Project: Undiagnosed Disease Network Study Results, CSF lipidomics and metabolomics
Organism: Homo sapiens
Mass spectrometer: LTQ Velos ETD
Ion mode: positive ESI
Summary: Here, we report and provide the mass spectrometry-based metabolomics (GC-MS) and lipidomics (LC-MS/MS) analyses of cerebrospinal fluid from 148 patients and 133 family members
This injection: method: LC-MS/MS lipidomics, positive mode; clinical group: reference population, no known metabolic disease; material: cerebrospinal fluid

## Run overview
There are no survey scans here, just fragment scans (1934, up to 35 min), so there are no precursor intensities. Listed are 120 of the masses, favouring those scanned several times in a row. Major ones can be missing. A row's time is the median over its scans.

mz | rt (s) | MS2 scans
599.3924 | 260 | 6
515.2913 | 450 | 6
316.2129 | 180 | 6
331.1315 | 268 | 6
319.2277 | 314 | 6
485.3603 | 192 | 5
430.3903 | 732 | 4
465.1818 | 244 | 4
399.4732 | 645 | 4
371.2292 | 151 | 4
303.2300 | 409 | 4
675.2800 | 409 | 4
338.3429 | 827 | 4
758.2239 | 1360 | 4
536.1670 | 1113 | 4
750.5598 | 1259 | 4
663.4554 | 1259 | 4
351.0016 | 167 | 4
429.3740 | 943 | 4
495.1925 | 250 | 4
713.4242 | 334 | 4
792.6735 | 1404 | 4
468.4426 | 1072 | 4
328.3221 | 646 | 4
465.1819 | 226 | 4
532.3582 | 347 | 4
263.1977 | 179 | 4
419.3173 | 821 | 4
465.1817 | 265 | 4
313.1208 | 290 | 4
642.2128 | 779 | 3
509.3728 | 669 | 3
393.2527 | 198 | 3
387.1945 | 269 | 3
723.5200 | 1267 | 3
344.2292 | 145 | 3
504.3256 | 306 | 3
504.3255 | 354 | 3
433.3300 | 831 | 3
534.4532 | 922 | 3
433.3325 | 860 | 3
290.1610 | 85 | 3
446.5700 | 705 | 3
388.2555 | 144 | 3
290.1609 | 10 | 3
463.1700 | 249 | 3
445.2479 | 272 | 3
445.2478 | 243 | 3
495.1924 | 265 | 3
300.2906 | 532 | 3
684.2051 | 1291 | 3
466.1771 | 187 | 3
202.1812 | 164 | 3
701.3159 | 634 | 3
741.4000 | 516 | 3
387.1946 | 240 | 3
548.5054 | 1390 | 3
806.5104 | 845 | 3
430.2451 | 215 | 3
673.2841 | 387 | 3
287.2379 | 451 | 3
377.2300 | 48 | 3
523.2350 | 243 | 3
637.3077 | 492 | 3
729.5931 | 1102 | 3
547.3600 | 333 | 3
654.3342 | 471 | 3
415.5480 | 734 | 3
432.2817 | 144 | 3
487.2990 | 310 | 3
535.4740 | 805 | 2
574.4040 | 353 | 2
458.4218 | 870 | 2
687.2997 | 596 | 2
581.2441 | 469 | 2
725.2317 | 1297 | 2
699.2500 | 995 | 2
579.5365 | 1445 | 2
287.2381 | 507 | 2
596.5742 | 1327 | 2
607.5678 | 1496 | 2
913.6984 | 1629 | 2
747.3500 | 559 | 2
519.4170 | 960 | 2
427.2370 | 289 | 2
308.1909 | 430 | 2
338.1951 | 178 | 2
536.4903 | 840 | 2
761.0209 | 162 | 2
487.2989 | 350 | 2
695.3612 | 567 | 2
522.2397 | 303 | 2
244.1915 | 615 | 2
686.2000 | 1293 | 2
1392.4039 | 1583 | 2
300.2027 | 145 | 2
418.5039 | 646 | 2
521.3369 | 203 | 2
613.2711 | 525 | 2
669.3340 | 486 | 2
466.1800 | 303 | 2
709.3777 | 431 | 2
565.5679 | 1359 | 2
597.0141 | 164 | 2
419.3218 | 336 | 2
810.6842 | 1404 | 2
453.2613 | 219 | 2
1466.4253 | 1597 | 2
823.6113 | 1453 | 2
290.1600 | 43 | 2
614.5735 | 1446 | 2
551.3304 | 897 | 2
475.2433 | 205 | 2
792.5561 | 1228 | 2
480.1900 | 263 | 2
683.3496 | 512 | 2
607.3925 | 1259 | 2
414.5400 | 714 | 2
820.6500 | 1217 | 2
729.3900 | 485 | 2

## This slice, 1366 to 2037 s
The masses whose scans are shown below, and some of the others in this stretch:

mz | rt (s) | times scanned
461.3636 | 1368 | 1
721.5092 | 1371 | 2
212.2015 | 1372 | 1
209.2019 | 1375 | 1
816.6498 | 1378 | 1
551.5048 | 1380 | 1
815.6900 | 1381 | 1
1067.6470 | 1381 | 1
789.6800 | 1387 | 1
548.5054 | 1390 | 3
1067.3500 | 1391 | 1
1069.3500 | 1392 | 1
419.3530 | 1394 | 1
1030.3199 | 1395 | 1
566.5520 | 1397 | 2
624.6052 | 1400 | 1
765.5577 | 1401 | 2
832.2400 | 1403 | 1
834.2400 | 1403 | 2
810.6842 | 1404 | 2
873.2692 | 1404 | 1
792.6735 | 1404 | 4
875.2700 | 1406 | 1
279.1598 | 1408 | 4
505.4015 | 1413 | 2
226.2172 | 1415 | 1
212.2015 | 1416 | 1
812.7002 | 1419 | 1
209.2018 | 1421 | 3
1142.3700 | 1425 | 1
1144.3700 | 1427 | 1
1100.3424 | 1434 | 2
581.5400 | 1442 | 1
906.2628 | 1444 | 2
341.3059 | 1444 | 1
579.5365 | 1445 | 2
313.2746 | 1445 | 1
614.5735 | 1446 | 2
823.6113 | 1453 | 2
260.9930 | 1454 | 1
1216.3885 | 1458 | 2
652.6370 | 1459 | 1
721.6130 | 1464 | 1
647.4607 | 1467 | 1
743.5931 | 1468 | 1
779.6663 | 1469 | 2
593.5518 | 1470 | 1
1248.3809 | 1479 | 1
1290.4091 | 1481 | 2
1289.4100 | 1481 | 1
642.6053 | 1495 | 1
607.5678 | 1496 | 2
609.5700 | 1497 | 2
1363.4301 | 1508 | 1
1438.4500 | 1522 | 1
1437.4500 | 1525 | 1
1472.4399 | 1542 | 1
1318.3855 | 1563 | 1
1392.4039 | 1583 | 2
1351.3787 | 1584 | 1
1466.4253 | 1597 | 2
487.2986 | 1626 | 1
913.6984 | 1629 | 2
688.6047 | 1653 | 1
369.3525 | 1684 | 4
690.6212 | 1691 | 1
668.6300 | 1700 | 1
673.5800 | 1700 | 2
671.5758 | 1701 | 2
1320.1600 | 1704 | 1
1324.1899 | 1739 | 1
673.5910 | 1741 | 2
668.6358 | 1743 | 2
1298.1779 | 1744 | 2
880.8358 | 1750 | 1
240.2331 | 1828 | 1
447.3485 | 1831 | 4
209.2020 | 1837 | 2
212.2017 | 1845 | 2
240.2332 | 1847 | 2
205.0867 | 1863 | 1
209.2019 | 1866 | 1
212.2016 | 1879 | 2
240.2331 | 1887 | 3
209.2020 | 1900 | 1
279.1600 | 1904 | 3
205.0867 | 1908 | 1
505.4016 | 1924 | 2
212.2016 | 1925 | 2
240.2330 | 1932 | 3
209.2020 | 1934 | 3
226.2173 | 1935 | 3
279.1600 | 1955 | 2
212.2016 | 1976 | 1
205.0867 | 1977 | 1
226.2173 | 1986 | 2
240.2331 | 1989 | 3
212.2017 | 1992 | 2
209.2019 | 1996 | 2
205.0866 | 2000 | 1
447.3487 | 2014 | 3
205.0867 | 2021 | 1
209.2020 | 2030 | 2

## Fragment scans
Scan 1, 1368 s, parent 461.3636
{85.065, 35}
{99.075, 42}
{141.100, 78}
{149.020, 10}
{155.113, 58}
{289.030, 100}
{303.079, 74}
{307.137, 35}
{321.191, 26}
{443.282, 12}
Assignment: The ion is C29H49O4+. A better scan would help confirm this. Much of the strong signal is not assigned to this ion.

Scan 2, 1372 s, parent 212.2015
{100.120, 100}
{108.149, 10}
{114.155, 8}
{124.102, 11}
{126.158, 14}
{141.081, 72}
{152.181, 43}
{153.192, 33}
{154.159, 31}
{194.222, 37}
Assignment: Tentative composition C13H26NO+. A better scan would help confirm this.

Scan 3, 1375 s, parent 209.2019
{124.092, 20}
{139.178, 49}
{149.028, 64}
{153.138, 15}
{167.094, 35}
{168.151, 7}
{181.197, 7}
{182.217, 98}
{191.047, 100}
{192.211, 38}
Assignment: The ion is C13H25N2+. A better scan would help confirm this.

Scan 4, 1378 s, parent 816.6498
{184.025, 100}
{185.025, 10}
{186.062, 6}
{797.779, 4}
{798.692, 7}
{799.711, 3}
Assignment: Tentative composition C46H91NO8P+. Estimated probability 0.63.
Fragment ions:
  184.025: C7H6NO5+

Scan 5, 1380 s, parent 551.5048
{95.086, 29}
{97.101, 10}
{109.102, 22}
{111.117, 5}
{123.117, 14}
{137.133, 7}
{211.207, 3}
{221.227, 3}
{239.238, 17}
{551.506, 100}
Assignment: The ion is C35H67O4+. Estimated probability 1.00. Likely class: Glycerolipids.
Fragment ions:
  95.086: C7H11+
  97.101: C7H13+
  109.102: C8H13+
  111.117: C8H15+
  123.117: C9H15+
  137.133: C10H17+
  211.207: C14H27O+
  221.227: C16H29+
  239.238: C16H31O+
  551.506: precursor

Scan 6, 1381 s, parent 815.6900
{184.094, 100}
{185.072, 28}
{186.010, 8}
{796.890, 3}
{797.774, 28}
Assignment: Tentative composition C47H94N2O6P+. The selected precursor is its M+2 isotope peak.

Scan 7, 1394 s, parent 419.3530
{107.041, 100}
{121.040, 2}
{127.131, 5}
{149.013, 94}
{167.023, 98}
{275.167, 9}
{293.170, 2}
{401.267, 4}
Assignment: Tentative composition C27H47O3+. A better scan would help confirm this. Much of the strong signal is not assigned to this ion.

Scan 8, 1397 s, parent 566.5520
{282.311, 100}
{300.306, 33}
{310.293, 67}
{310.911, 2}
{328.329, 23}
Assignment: The ion is C36H72NO3+. A better scan would help confirm this. Much of the strong signal is not assigned to this ion.

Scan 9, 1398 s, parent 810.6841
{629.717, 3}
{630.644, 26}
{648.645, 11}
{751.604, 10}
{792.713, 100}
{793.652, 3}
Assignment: Tentative composition C48H92NO8+. Much of the strong signal is not assigned to this ion.

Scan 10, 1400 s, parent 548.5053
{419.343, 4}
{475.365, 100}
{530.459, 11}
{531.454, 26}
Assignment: Tentative composition C35H66NO3+. A better scan would help confirm this. Much of the strong signal is not assigned to this ion.

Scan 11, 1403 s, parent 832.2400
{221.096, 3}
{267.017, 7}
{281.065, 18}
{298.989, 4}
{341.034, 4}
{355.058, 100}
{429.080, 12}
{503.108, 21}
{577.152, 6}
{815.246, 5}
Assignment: Likely siloxane background ion. A better scan would help confirm this. Estimated probability 0.93.

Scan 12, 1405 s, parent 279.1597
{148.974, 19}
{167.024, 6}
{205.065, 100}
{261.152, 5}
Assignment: The ion is C16H23O4+. A better scan would help confirm this. Much of the strong signal is not assigned to this ion.

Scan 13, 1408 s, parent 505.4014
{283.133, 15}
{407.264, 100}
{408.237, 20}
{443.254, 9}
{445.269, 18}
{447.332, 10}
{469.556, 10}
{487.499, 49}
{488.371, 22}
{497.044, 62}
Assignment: Tentative composition C30H53N2O4+. A better scan would help confirm this.

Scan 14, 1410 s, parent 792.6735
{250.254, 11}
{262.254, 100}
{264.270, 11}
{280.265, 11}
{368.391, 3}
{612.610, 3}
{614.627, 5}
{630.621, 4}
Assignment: A weak lead: HexCer 42:2;O2, C48H91NO8, [M+H-H2O]+. Estimated probability 0.61.
Fragment ions:
  250.254: C17H32N+
  262.254: C18H32N+
  264.270: C18H34N+
  280.265: C18H34NO+
  614.627: C42H80NO+ (C6H10O6 lost)

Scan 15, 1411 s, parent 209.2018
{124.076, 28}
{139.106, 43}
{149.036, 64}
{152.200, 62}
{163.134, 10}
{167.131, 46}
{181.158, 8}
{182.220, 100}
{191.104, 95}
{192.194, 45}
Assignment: The ion is C13H25N2+. A better scan would help confirm this.

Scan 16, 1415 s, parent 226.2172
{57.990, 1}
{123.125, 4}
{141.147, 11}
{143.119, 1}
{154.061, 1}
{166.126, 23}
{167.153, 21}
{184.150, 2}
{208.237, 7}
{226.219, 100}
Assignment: Tentative composition C14H28NO+. A better scan would help confirm this.

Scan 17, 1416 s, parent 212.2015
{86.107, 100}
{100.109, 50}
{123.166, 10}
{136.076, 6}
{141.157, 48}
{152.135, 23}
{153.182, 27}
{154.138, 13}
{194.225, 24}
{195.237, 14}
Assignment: Tentative composition C13H26NO+. A better scan would help confirm this.

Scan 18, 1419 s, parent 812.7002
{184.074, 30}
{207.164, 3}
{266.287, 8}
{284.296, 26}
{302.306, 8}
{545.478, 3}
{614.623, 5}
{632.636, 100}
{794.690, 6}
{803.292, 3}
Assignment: A weak lead: HexCer 42:1;O2, C48H93NO8, [M+H]+. Estimated probability 0.61.
Fragment ions:
  266.287: C18H36N+
  284.296: C18H38NO+
  302.306: C18H40NO2+
  614.623: C42H80NO+ (C6H14O7 lost)
  632.636: C42H82NO2+ (C6H12O6 lost)
  794.690: C48H92NO7+ (H2O lost)

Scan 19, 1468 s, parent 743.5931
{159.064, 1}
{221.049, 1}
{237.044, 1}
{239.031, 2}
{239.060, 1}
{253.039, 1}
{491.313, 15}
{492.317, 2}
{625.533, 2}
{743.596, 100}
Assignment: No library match. Ranked ion formulas (unconfirmed): C41H85NaO7P+, score 0.09.

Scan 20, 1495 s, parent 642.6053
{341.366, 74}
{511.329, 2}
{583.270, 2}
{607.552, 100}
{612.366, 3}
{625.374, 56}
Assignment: Tentative composition C39H80NO5+.

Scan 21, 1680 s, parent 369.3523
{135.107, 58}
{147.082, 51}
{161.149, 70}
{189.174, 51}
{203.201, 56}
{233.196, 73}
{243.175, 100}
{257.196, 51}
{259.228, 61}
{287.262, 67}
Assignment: The ion is C27H45+. A better scan would help confirm this. Much of the strong signal is not assigned to this ion.

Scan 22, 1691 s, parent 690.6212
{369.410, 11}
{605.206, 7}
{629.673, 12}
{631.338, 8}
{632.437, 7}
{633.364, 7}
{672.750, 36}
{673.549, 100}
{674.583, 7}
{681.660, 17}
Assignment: Tentative composition C47H80NO2+. A better scan would help confirm this.

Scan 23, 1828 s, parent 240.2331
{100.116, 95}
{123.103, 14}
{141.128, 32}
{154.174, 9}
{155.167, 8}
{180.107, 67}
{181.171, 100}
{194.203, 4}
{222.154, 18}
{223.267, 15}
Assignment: Tentative composition C15H30NO+. A better scan would help confirm this.

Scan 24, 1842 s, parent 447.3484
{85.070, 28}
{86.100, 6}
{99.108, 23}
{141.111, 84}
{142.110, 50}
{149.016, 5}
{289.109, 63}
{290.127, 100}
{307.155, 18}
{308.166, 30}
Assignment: Tentative composition C28H47O4+. A better scan would help confirm this. Much of the strong signal is not assigned to this ion.

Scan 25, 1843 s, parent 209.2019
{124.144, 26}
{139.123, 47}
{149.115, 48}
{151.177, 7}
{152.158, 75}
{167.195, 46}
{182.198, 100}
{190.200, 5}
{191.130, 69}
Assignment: Likely siloxane background ion. A better scan would help confirm this. Estimated probability 0.93.

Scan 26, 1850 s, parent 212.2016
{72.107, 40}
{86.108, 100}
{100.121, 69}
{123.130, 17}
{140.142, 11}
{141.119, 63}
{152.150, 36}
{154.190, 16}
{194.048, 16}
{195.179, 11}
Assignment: Tentative composition C13H26NO+.

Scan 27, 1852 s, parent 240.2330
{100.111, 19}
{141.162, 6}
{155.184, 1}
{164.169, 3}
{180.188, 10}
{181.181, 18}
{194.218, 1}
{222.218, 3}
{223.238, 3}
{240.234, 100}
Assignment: Tentative composition C15H30NO+. A better scan would help confirm this.

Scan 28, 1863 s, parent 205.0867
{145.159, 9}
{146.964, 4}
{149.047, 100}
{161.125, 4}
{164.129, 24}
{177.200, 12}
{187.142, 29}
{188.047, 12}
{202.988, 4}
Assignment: The ion is C12H13O3+. A better scan would help confirm this. Much of the strong signal is not assigned to this ion.

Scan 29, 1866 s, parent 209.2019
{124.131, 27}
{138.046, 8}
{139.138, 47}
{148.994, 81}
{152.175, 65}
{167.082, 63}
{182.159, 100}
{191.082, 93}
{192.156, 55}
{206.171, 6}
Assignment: Likely siloxane background ion. A better scan would help confirm this. Estimated probability 0.93.

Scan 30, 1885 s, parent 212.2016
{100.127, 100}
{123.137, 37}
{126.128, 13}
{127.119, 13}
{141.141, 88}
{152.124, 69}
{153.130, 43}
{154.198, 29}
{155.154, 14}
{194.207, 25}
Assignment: Tentative composition C13H26NO+. A better scan would help confirm this.

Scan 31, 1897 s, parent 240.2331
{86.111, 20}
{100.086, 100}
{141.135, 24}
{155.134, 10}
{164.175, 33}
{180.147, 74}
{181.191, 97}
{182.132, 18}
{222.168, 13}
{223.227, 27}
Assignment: Tentative composition C15H30NO+. A better scan would help confirm this.

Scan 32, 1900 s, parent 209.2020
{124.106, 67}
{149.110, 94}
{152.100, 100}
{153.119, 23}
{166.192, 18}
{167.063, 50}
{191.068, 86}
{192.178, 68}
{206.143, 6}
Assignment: Tentative composition C13H25N2+. A better scan would help confirm this.

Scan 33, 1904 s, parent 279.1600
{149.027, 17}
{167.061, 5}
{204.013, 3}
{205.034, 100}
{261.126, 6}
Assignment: The ion is C16H23O4+. A better scan would help confirm this. Much of the strong signal is not assigned to this ion.

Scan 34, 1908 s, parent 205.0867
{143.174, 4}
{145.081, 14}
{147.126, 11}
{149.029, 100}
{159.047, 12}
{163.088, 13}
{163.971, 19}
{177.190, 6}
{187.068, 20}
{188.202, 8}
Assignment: Tentative composition C12H13O3+. A better scan would help confirm this. Much of the strong signal is not assigned to this ion.

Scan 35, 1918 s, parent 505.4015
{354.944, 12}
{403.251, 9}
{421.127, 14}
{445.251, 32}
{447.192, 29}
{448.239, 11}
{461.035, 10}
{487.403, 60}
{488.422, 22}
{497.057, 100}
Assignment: Tentative composition C30H53N2O4+. A better scan would help confirm this.

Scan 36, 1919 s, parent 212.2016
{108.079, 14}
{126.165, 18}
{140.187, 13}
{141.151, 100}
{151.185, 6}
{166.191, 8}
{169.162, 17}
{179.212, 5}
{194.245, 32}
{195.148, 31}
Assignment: Tentative composition C13H26NO+. A better scan would help confirm this.

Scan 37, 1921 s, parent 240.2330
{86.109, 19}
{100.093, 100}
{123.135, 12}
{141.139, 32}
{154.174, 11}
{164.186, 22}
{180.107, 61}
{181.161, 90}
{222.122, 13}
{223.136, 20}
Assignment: Tentative composition C15H30NO+. A better scan would help confirm this.

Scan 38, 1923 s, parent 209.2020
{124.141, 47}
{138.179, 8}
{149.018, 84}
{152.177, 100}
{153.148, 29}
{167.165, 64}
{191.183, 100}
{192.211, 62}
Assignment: Tentative composition C13H25N2+. A better scan would help confirm this.

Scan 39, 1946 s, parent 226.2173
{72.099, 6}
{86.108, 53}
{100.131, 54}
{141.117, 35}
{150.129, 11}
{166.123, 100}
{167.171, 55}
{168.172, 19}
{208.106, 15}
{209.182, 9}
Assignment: Tentative composition C14H28NO+. A better scan would help confirm this.

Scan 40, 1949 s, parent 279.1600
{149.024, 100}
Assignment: Ion C16H23O4+, likely [M+H]+ of C16H22O4; structure open. Estimated probability 0.87. Likely class: Benzene and substituted derivatives.
Fragment ions:
  149.024: C8H5O3+ (C8H18O lost)
Structure candidates for C16H22O4 [M+H]+, most likely first:
  Dibutyl phthalate, CCCCOC(=O)c1ccccc1C(=O)OCCCC (0.34)
  Diisobutyl phthalate, CC(C)COC(=O)c1ccccc1C(=O)OCC(C)C (0.05)
  Octyl hydrogen phthalate, CCCCCCCCOC(=O)c1ccccc1C(=O)O (0.04)
  other (0.57)

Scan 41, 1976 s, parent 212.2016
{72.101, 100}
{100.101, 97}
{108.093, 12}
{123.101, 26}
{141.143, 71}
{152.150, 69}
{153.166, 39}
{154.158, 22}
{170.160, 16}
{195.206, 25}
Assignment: Tentative composition C13H26NO+.

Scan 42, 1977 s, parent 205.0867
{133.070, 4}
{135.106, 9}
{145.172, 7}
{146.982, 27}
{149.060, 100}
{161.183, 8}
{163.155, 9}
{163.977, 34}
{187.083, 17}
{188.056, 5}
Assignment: Tentative composition C12H13O3+. A better scan would help confirm this. Estimated probability 0.70.
Fragment ions:
  149.060: C9H9O2+ (C3H4O lost)

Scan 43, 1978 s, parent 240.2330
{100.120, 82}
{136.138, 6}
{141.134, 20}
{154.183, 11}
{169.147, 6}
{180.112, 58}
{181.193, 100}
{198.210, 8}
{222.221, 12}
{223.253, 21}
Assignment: Tentative composition C15H30NO+. A better scan would help confirm this.

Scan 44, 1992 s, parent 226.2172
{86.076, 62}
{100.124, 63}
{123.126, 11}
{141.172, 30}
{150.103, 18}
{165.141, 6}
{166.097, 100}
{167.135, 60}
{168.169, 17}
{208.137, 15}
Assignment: Tentative composition C14H28NO+. A better scan would help confirm this.

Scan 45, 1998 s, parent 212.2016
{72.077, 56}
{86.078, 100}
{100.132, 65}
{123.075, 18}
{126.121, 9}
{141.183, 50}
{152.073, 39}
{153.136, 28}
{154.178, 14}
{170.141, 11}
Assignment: Tentative composition C13H26NO+. A better scan would help confirm this. Much of the strong signal is not assigned to this ion.

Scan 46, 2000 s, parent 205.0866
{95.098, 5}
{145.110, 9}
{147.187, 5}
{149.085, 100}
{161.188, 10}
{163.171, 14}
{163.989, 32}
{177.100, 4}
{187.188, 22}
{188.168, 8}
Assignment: Tentative composition C12H13O3+. A better scan would help confirm this. Much of the strong signal is not assigned to this ion.

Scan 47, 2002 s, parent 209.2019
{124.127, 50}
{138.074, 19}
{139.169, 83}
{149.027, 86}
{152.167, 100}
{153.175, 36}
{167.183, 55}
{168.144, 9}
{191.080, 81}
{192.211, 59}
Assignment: Tentative composition C13H25N2+. A better scan would help confirm this.

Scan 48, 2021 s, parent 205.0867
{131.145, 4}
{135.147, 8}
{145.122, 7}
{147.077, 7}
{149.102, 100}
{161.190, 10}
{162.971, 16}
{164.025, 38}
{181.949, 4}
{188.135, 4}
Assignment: Tentative composition C12H13O3+. A better scan would help confirm this. Much of the strong signal is not assigned to this ion.

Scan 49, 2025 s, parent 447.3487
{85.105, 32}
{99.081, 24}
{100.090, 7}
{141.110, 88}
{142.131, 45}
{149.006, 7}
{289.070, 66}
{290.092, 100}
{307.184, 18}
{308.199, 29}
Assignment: Tentative composition C28H47O4+. A better scan would help confirm this. Much of the strong signal is not assigned to this ion.

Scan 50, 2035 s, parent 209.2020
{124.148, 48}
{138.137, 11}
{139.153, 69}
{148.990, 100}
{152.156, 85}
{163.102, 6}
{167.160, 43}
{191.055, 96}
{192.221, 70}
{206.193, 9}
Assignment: Likely siloxane background ion. A better scan would help confirm this. Estimated probability 0.92.

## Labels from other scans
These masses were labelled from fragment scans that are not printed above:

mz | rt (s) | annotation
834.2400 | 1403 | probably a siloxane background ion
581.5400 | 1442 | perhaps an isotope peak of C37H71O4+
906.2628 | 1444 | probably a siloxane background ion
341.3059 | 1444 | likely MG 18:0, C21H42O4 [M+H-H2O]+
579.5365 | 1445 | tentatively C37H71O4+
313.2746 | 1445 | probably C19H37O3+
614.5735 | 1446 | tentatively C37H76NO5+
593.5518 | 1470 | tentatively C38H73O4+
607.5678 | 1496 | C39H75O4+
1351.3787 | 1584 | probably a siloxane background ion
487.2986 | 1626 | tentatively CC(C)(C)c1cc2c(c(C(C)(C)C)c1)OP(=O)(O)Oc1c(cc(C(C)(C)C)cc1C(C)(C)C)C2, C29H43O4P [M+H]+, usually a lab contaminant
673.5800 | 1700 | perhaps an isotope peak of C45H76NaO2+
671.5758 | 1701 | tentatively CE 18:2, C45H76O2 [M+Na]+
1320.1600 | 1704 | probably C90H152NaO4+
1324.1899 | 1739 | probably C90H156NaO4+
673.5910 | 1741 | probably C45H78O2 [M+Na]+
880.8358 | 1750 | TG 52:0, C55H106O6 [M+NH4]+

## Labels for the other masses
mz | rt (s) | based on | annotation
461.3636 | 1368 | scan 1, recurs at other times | probably C29H49O4+ (the spectrum may be mixed) (perhaps background, or a peak's tail)
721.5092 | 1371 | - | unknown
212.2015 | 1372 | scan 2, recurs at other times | tentatively C13H26NO+ (perhaps background, or a peak's tail)
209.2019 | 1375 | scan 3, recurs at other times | probably C13H25N2+ (perhaps background, or a peak's tail)
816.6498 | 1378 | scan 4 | tentatively C46H91NO8P+
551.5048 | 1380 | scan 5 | C35H67O4+
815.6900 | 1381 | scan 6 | perhaps an isotope peak of C47H94N2O6P+
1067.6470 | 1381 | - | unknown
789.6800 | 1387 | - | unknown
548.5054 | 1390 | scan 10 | tentatively C35H66NO3+ (the spectrum may be mixed)
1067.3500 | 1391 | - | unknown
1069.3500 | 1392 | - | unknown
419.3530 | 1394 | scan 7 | tentatively C27H47O3+ (the spectrum may be mixed)
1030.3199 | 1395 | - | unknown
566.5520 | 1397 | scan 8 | probably C36H72NO3+ (the spectrum may be mixed)
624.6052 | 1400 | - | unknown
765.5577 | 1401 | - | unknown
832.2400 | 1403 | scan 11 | probably a siloxane background ion
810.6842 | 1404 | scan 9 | tentatively C48H92NO8+ (the spectrum may be mixed)
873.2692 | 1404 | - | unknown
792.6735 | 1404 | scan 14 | tentatively HexCer 42:2;O2, C48H91NO8 [M+H-H2O]+
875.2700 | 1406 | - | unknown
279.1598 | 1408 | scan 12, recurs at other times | probably C16H23O4+ (the spectrum may be mixed) (perhaps background, or a peak's tail)
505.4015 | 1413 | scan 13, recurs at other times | tentatively C30H53N2O4+ (perhaps background, or a peak's tail)
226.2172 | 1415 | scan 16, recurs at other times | tentatively C14H28NO+ (perhaps background, or a peak's tail)
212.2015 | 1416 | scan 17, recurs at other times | tentatively C13H26NO+ (perhaps background, or a peak's tail)
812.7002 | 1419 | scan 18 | tentatively HexCer 42:1;O2, C48H93NO8 [M+H]+
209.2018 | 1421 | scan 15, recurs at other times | probably C13H25N2+ (perhaps background, or a peak's tail)
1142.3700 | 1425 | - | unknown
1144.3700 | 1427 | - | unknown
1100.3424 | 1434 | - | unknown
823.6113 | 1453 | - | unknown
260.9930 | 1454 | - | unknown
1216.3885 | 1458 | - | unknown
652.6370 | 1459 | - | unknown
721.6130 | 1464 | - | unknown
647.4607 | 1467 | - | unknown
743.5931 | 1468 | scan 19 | unknown
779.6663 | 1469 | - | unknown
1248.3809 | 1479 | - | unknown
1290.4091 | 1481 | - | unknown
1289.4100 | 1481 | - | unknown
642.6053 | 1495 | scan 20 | tentatively C39H80NO5+
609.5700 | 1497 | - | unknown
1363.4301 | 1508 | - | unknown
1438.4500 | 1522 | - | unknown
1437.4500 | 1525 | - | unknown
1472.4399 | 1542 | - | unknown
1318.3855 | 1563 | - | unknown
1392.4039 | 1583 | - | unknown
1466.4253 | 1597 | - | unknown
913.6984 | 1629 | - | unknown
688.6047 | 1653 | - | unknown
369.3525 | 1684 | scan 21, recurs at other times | probably C27H45+ (the spectrum may be mixed) (perhaps background, or a peak's tail)
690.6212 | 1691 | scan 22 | tentatively C47H80NO2+
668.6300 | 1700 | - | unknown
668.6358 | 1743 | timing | probably [M+NH4]+ of the molecule that gives 673.5910 (C45H78O2)
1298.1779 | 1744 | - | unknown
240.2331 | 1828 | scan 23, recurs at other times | tentatively C15H30NO+ (perhaps background, or a peak's tail)
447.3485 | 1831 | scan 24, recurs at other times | tentatively C28H47O4+ (the spectrum may be mixed) (perhaps background, or a peak's tail)
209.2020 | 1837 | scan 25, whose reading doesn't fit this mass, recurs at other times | unknown (perhaps background, or a peak's tail)
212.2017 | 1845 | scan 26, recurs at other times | tentatively C13H26NO+ (perhaps background, or a peak's tail)
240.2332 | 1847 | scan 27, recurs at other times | tentatively C15H30NO+ (perhaps background, or a peak's tail)
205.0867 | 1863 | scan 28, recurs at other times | probably C12H13O3+ (the spectrum may be mixed) (perhaps background, or a peak's tail)
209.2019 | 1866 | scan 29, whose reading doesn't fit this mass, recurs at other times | unknown (perhaps background, or a peak's tail)
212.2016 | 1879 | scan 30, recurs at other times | tentatively C13H26NO+ (perhaps background, or a peak's tail)
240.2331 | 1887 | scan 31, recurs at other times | tentatively C15H30NO+ (perhaps background, or a peak's tail)
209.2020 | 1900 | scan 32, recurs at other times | tentatively C13H25N2+ (perhaps background, or a peak's tail)
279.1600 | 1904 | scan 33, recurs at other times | probably C16H23O4+ (the spectrum may be mixed) (perhaps background, or a peak's tail)
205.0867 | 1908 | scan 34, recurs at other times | tentatively C12H13O3+ (the spectrum may be mixed) (perhaps background, or a peak's tail)
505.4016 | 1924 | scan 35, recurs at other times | tentatively C30H53N2O4+ (perhaps background, or a peak's tail)
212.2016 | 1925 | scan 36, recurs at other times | tentatively C13H26NO+ (perhaps background, or a peak's tail)
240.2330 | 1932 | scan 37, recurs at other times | tentatively C15H30NO+ (perhaps background, or a peak's tail)
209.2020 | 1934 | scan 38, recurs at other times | tentatively C13H25N2+ (perhaps background, or a peak's tail)
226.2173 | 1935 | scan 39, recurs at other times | tentatively C14H28NO+ (perhaps background, or a peak's tail)
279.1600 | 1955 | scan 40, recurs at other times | probably C16H22O4 [M+H]+ (perhaps background, or a peak's tail)
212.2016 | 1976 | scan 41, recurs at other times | tentatively C13H26NO+ (perhaps background, or a peak's tail)
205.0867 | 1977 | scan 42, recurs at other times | tentatively C12H13O3+ (perhaps background, or a peak's tail)
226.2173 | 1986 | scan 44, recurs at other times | tentatively C14H28NO+ (perhaps background, or a peak's tail)
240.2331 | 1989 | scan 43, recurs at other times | tentatively C15H30NO+ (perhaps background, or a peak's tail)
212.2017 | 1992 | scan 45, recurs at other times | tentatively C13H26NO+ (the spectrum may be mixed) (perhaps background, or a peak's tail)
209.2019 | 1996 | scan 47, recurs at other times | tentatively C13H25N2+ (perhaps background, or a peak's tail)
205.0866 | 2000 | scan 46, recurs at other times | tentatively C12H13O3+ (the spectrum may be mixed) (perhaps background, or a peak's tail)
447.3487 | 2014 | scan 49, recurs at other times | tentatively C28H47O4+ (the spectrum may be mixed) (perhaps background, or a peak's tail)
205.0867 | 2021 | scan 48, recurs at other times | tentatively C12H13O3+ (the spectrum may be mixed) (perhaps background, or a peak's tail)
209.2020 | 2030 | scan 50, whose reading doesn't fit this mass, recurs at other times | unknown (perhaps background, or a peak's tail)

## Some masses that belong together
- At 1741 s, 2 masses probably come from one molecule, C45H78O2: 673.5910 [M+Na]+ and 668.6358 [M+NH4]+.